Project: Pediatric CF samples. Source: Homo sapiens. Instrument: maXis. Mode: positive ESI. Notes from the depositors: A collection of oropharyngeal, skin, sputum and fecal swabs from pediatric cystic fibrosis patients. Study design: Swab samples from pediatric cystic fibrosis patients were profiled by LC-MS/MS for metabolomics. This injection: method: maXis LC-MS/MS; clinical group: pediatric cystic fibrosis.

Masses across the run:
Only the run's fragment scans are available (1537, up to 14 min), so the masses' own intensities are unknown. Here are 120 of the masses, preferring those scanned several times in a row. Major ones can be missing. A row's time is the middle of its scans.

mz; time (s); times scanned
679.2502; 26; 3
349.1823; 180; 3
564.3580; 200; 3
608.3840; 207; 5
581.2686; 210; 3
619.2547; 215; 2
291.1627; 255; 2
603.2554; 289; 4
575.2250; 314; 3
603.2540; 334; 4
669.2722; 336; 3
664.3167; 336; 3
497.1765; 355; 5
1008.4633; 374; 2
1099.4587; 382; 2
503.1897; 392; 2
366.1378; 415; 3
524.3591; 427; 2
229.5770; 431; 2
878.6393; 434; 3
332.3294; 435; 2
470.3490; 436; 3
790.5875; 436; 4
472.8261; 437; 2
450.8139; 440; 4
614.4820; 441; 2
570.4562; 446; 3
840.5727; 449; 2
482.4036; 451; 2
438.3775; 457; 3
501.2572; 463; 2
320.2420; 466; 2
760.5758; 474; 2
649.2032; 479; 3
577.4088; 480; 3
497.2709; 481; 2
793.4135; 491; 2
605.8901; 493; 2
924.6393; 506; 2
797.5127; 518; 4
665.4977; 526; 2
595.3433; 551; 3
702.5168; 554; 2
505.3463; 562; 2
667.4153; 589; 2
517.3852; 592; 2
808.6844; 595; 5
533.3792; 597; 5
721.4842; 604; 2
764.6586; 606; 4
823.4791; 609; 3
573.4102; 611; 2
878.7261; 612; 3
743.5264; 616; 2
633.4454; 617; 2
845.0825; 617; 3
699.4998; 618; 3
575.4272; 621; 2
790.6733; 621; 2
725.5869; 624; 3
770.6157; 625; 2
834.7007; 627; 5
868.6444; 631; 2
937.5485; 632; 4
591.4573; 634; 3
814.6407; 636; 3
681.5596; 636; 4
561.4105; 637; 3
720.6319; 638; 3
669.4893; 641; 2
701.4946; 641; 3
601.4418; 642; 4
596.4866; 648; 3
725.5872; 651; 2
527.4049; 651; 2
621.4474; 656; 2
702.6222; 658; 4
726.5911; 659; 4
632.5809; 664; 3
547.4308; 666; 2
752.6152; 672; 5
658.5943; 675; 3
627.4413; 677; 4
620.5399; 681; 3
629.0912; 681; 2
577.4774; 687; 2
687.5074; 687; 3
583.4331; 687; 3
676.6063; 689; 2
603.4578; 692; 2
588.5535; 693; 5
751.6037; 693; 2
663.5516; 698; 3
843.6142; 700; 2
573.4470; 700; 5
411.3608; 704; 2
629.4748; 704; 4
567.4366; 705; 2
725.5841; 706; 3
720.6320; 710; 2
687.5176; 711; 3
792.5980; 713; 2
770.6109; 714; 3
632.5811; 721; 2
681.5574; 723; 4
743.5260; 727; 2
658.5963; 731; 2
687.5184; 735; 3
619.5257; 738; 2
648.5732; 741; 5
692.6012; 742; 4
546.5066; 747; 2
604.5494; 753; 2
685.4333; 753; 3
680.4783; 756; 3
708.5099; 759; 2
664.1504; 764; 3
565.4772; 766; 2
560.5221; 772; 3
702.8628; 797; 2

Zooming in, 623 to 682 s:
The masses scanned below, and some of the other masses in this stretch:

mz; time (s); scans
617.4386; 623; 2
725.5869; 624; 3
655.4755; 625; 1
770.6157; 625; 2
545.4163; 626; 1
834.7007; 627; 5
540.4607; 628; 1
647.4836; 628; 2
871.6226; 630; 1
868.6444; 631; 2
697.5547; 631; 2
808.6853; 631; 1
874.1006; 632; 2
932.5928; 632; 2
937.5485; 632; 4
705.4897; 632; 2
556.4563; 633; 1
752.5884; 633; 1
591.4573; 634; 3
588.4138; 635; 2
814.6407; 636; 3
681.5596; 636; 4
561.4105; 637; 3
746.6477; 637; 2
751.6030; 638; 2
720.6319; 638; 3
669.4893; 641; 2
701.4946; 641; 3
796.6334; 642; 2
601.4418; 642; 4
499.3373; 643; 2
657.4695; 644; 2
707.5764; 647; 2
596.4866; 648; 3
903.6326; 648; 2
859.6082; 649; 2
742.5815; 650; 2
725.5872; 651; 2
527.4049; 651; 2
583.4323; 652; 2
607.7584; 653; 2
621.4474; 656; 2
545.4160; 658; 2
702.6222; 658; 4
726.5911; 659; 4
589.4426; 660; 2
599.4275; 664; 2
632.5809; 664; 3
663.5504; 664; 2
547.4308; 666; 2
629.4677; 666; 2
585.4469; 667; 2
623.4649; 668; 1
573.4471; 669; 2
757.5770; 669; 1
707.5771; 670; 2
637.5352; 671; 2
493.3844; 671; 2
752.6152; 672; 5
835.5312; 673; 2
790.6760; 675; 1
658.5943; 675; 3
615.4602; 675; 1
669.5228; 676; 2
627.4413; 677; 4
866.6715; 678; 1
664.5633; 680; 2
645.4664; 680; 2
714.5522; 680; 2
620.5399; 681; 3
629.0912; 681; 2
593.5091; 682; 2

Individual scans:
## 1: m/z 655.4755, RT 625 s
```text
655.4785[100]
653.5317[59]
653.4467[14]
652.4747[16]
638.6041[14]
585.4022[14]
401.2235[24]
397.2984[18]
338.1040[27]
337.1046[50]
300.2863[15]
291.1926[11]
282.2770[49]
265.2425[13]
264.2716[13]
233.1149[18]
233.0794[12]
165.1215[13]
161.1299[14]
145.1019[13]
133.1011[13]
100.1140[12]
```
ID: Fragments with one fitting formula: 133.1011 C10H13+. Formula: undetermined. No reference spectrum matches.

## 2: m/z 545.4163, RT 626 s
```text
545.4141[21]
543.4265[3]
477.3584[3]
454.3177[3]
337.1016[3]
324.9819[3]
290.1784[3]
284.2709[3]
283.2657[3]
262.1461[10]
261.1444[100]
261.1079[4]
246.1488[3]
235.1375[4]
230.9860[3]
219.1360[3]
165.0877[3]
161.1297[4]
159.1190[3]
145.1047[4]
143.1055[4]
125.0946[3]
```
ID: Ion C32H58NaO5+, likely [M+Na]+ of C32H58O5; structure open.
Assigned peaks:
  143.1055: C8H15O2+
  261.1079: C13H18NaO4+
  261.1444: C14H22NaO3+
  545.4141: precursor
Chance of each structure for C32H58O5 [M+Na]+:
  CCCCCCCCCCCCCCCCCC(=O)OC1CCC(C)C23OC(C)C(CC(O)C12C)C3O (in silico): 0.04
  CCCCCCCCCCCCCCCCCC(=O)OC1CCC(O)C2CC(=O)OC(C)CCCCC12 (in silico): 0.03
  CCCCCCCCCCCCCCCCCOC1OC2OC3(C)CCC4C(C)CCC(C1C)C24OO3 (in silico): 0.03
  not listed: 0.90

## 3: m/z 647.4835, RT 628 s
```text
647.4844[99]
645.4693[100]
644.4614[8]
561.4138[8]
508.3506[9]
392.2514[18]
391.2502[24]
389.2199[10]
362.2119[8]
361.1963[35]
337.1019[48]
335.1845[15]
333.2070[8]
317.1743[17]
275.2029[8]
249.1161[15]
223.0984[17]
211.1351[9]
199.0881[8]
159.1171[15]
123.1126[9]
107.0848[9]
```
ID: Fragments with one fitting formula: 159.1171 C12H15+, 107.0848 C8H11+. Formula: undetermined. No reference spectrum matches.

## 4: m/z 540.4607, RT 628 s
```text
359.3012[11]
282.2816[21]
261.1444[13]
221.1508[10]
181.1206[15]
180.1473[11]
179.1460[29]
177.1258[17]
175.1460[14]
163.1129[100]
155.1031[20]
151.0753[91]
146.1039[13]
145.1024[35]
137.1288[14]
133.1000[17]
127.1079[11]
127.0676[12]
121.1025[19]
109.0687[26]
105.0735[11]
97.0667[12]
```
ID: Elutes with scan 2, and together they fit one molecule, C32H58O5, as [M+Na]+ there and [M+NH4]+ here. The ion is then C32H62NO5+.

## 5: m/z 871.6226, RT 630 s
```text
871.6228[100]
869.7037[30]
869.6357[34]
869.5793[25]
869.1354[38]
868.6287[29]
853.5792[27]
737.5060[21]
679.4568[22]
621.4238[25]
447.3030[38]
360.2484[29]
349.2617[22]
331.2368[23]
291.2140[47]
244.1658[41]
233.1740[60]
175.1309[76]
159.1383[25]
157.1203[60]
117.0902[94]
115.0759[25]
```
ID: Fragments with one fitting formula: 159.1383 C9H19O2+, 115.0759 C6H11O2+. Formula: undetermined. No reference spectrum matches.

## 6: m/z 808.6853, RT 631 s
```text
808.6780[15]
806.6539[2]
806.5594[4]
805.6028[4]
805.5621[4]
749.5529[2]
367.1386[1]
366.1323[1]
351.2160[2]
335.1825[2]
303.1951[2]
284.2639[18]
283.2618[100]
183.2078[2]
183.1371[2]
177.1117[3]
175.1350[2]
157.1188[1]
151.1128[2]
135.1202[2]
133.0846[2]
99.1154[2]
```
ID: [M+NH4]+ of C45H90O10; a weak lead is CCCCCCCCCCCCCCCC(=O)OCCOCCOCCOCCOCCOCCOCCOCCOCCCCCCCCCCCCC or something close to it. A better scan would help confirm this.
Assigned peaks:
  283.2618: C18H35O2+
  808.6780: precursor

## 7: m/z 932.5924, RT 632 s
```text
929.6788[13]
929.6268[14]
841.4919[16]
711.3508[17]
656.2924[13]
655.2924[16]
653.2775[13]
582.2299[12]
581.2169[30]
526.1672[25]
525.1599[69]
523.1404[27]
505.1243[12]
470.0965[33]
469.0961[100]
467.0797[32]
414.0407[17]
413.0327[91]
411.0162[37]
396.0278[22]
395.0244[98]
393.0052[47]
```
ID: Formula: undetermined. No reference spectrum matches.

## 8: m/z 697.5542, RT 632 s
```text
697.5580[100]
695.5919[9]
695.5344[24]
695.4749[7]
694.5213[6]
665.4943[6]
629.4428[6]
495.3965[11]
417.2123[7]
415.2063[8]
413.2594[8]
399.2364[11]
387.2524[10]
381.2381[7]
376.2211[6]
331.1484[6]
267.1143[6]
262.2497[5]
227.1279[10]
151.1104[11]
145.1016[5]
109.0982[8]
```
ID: Fragments with one fitting formula: 145.1016 C11H13+. Formula: undetermined. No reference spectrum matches.

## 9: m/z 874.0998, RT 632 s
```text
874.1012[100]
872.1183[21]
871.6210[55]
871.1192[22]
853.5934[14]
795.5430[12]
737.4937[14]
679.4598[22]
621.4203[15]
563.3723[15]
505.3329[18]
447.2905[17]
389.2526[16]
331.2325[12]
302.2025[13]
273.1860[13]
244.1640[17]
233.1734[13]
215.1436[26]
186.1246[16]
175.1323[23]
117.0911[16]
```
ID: Fragments with one fitting formula: 117.0911 C6H13O2+. Formula: undetermined. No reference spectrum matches.

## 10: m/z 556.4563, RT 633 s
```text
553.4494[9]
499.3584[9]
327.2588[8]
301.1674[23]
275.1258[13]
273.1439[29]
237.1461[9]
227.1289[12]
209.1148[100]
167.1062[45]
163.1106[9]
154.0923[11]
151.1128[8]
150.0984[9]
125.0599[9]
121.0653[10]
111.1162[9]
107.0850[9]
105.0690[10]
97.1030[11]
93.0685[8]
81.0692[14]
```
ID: Fragments with one fitting formula: 125.0599 C7H9O2+, 121.0653 C8H9O+, 111.1162 C8H15+, 107.0850 C8H11+, 105.0690 C8H9+, 81.0692 C6H9+. Formula: undetermined. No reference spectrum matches.

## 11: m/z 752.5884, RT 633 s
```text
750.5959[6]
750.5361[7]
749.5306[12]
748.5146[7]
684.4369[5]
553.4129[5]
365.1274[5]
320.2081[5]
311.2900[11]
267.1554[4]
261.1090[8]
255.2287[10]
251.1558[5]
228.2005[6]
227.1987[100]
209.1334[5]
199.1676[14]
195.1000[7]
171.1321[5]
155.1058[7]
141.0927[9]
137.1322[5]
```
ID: [M+NH4]+ of C40H78O11; a weak lead is CCCCCCCCCCCC(=O)OCCOCCOCCOCCOCCOCCOCCOCCOC(=O)CCCCCCCCCCC or something close to it. A better scan would help confirm this.
Assigned peaks:
  137.1322: C10H17+
  155.1058: C9H15O2+
  195.1000: C11H15O3+
  199.1676: C12H23O2+
  227.1987: C14H27O2+

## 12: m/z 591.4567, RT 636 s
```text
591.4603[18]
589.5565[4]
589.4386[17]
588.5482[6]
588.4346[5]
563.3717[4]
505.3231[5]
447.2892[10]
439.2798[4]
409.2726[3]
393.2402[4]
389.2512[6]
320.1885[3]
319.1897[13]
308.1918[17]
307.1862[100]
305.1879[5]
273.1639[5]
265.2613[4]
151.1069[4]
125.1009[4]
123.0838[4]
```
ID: Ranked ion formulas (unconfirmed): C31H63N2O8+, score 0.11. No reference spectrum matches.

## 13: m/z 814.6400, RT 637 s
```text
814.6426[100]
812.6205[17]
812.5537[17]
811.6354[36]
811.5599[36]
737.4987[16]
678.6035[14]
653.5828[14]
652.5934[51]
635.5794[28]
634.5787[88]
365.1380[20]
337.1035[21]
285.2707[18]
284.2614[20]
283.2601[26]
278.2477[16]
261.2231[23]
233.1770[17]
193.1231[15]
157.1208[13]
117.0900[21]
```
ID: Tentative composition C46H88NO10+. A better scan would help confirm this.

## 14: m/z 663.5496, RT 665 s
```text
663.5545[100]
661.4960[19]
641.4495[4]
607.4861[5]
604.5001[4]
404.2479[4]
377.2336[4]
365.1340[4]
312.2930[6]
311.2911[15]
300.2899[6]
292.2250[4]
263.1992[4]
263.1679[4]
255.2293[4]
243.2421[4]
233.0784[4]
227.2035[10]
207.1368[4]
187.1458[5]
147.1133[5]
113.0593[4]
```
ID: Tentative composition C41H75O6+. A better scan would help confirm this.

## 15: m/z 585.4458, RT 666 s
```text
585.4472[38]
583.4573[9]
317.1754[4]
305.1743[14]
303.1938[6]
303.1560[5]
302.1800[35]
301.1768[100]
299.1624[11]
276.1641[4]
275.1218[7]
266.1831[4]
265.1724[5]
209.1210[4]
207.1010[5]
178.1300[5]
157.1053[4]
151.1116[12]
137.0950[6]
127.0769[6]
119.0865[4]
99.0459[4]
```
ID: Tentative composition C37H61O5+. A better scan would help confirm this. Some main peaks are unassigned, so the spectrum may be mixed.

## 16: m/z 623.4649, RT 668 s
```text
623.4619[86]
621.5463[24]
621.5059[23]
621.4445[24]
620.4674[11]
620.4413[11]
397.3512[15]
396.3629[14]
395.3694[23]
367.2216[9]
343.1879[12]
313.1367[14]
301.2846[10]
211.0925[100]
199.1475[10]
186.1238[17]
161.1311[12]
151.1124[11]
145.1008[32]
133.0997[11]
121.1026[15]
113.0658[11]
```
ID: Tentative composition C38H64NaO5+. Another ion of the same compound would help confirm this.

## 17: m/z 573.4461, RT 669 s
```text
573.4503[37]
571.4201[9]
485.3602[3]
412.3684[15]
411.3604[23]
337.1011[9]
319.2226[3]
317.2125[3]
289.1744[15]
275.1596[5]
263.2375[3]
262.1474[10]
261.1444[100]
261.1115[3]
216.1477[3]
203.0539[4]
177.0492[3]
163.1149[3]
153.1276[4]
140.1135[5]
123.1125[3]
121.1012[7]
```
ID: Tentative composition C36H61O5+. A better scan would help confirm this. Some main peaks are unassigned, so the spectrum may be mixed.

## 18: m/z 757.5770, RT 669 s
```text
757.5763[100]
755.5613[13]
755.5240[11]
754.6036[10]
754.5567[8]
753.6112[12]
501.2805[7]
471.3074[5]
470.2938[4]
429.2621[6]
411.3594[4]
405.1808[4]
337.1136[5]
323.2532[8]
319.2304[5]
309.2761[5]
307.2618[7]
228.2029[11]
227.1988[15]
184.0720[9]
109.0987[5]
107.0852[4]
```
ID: Fragments with one fitting formula: 107.0852 C8H11+. Formula: undetermined. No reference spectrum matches.

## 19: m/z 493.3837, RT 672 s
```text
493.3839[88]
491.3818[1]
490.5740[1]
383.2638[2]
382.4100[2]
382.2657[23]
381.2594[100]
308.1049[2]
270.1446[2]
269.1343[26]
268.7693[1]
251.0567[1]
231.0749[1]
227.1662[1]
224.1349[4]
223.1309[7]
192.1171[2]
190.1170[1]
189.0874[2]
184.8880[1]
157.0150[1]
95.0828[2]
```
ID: Ion C28H54NaO5+, likely [M+Na]+ of C28H54O5; structure open.
Assigned peaks:
  223.1309: C11H20NaO3+
  269.1343: C12H22NaO5+
  381.2594: C20H38NaO5+
  493.3839: precursor
Chance of each structure for C28H54O5 [M+Na]+:
  2-ethylhexyl 6-[6-(2-ethylhexoxy)-6-oxohexoxy]hexanoate, CCCCC(CC)COC(=O)CCCCCOCCCCCC(=O)OCC(CC)CCCC: 0.21
  CCCCC(CC)COC(=O)CC(OCC(CC)CCCC)C(=O)OCC(CC)CCCC (in silico): 0.03
  not listed: 0.76

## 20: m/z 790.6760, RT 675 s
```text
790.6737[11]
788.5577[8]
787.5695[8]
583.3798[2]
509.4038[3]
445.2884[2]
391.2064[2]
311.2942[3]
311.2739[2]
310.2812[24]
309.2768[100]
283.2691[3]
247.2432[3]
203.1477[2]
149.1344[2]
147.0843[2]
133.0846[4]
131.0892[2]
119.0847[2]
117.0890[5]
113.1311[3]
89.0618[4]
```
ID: Ion C45H92NO9+, likely [M+NH4]+ of C45H88O9; structure open.
Assigned peaks:
  309.2768: C20H37O2+
  790.6737: precursor
Chance of each structure for C45H88O9 [M+NH4]+:
  CCCCCCCCC=CCCCCCCCC(=O)OCCOCCOCCOCCOCCOCCOCCOCCCCCCCCCCCCC (in silico): 0.20
  not listed: 0.80

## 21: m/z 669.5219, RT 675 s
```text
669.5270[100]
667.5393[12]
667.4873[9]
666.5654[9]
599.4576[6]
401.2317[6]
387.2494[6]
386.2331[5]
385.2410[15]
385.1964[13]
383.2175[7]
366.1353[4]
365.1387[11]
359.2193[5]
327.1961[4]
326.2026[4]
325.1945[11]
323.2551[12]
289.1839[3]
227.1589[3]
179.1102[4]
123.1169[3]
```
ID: Fragments with one fitting formula: 123.1169 C9H15+. Formula: undetermined. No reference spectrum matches.

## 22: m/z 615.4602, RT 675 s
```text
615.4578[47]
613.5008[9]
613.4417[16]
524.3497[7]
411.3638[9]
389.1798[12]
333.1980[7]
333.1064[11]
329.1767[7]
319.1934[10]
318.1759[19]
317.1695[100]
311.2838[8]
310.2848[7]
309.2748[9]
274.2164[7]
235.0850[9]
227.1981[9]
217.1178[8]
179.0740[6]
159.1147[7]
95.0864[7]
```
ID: Tentative composition C36H64NaO6+. A better scan would help confirm this.

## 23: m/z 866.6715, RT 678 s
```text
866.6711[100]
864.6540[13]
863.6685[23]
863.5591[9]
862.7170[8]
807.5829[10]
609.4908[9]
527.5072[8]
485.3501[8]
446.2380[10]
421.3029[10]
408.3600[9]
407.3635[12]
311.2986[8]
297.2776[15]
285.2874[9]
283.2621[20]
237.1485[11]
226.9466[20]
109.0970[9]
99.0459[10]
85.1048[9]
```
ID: Tentative composition C48H93NNaO10+. Another ion of the same compound would help confirm this.

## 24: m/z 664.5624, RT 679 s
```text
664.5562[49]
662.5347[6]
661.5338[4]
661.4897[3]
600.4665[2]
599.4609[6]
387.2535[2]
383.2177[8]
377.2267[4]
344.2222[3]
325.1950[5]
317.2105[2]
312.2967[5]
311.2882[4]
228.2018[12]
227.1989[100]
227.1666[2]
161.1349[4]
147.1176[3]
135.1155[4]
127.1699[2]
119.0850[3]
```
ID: Ranked ion formulas (unconfirmed): C44H74NO3+, score 0.15. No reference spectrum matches.

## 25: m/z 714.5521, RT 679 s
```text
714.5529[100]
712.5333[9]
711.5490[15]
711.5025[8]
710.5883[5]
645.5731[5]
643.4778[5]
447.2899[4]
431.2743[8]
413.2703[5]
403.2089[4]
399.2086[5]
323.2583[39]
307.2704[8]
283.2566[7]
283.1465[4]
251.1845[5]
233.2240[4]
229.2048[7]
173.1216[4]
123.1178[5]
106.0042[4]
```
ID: Formula: undetermined. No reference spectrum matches.

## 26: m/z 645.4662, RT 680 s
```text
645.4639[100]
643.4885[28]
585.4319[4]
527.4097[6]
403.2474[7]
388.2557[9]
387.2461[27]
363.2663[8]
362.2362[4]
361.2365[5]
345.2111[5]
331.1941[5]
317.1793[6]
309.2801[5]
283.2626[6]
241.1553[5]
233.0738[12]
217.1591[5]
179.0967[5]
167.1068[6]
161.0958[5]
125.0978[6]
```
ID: Fragments with one fitting formula: 167.1068 C10H15O2+. Formula: undetermined. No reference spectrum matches.

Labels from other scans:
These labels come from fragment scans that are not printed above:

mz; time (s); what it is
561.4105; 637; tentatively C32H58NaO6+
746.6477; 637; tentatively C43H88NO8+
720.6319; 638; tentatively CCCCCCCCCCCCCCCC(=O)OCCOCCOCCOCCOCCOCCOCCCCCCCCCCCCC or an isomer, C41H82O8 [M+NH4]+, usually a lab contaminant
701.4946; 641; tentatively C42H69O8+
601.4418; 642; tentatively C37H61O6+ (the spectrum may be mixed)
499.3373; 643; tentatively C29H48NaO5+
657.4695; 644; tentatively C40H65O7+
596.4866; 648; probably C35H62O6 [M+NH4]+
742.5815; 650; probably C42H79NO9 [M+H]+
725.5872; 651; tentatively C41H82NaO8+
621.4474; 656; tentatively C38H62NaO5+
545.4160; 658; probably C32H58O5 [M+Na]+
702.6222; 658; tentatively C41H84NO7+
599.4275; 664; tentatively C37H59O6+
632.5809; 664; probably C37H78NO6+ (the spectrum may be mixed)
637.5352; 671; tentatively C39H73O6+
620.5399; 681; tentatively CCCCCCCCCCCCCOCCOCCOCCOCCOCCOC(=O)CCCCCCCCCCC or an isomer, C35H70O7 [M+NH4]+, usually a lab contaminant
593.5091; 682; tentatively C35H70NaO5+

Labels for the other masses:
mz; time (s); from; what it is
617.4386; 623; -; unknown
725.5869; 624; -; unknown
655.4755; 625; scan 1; unknown
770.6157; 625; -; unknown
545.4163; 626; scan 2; probably C32H58O5 [M+Na]+
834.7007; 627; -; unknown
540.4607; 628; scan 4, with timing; probably [M+NH4]+ of the molecule that gives 545.4163 (C32H58O5)
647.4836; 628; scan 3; unknown
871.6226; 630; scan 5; unknown
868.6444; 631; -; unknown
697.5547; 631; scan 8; unknown
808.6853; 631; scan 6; tentatively CCCCCCCCCCCCCCCC(=O)OCCOCCOCCOCCOCCOCCOCCOCCOCCCCCCCCCCCCC or an isomer, C45H90O10 [M+NH4]+, usually a lab contaminant
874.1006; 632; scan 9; unknown
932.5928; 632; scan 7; unknown
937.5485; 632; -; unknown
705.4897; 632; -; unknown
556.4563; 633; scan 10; unknown
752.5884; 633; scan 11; tentatively CCCCCCCCCCCC(=O)OCCOCCOCCOCCOCCOCCOCCOCCOC(=O)CCCCCCCCCCC or an isomer, C40H78O11 [M+NH4]+, usually a lab contaminant
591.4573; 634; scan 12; unknown
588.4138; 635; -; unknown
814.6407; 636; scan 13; tentatively C46H88NO10+
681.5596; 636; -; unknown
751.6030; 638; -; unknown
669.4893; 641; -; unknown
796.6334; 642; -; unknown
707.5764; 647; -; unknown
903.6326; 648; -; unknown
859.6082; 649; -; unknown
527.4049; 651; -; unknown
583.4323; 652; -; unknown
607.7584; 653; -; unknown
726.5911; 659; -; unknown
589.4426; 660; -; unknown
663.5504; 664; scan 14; tentatively C41H75O6+
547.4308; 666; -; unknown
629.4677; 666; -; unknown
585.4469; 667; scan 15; tentatively C37H61O5+ (the spectrum may be mixed)
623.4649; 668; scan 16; tentatively C38H64NaO5+
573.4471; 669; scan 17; tentatively C36H61O5+ (the spectrum may be mixed)
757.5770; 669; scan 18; unknown
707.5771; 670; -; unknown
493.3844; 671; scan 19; probably C28H54O5 [M+Na]+
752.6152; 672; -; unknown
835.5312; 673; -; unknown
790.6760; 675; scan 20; probably C45H88O9 [M+NH4]+
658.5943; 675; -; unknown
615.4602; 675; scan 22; tentatively C36H64NaO6+
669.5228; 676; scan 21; unknown
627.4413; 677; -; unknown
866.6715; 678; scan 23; tentatively C48H93NNaO10+
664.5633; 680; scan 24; unknown
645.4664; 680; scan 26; unknown
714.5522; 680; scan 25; unknown
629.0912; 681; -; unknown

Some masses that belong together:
- At 626 s, 2 masses probably come from one molecule, C32H58O5: 545.4163 [M+Na]+ and 540.4607 [M+NH4]+.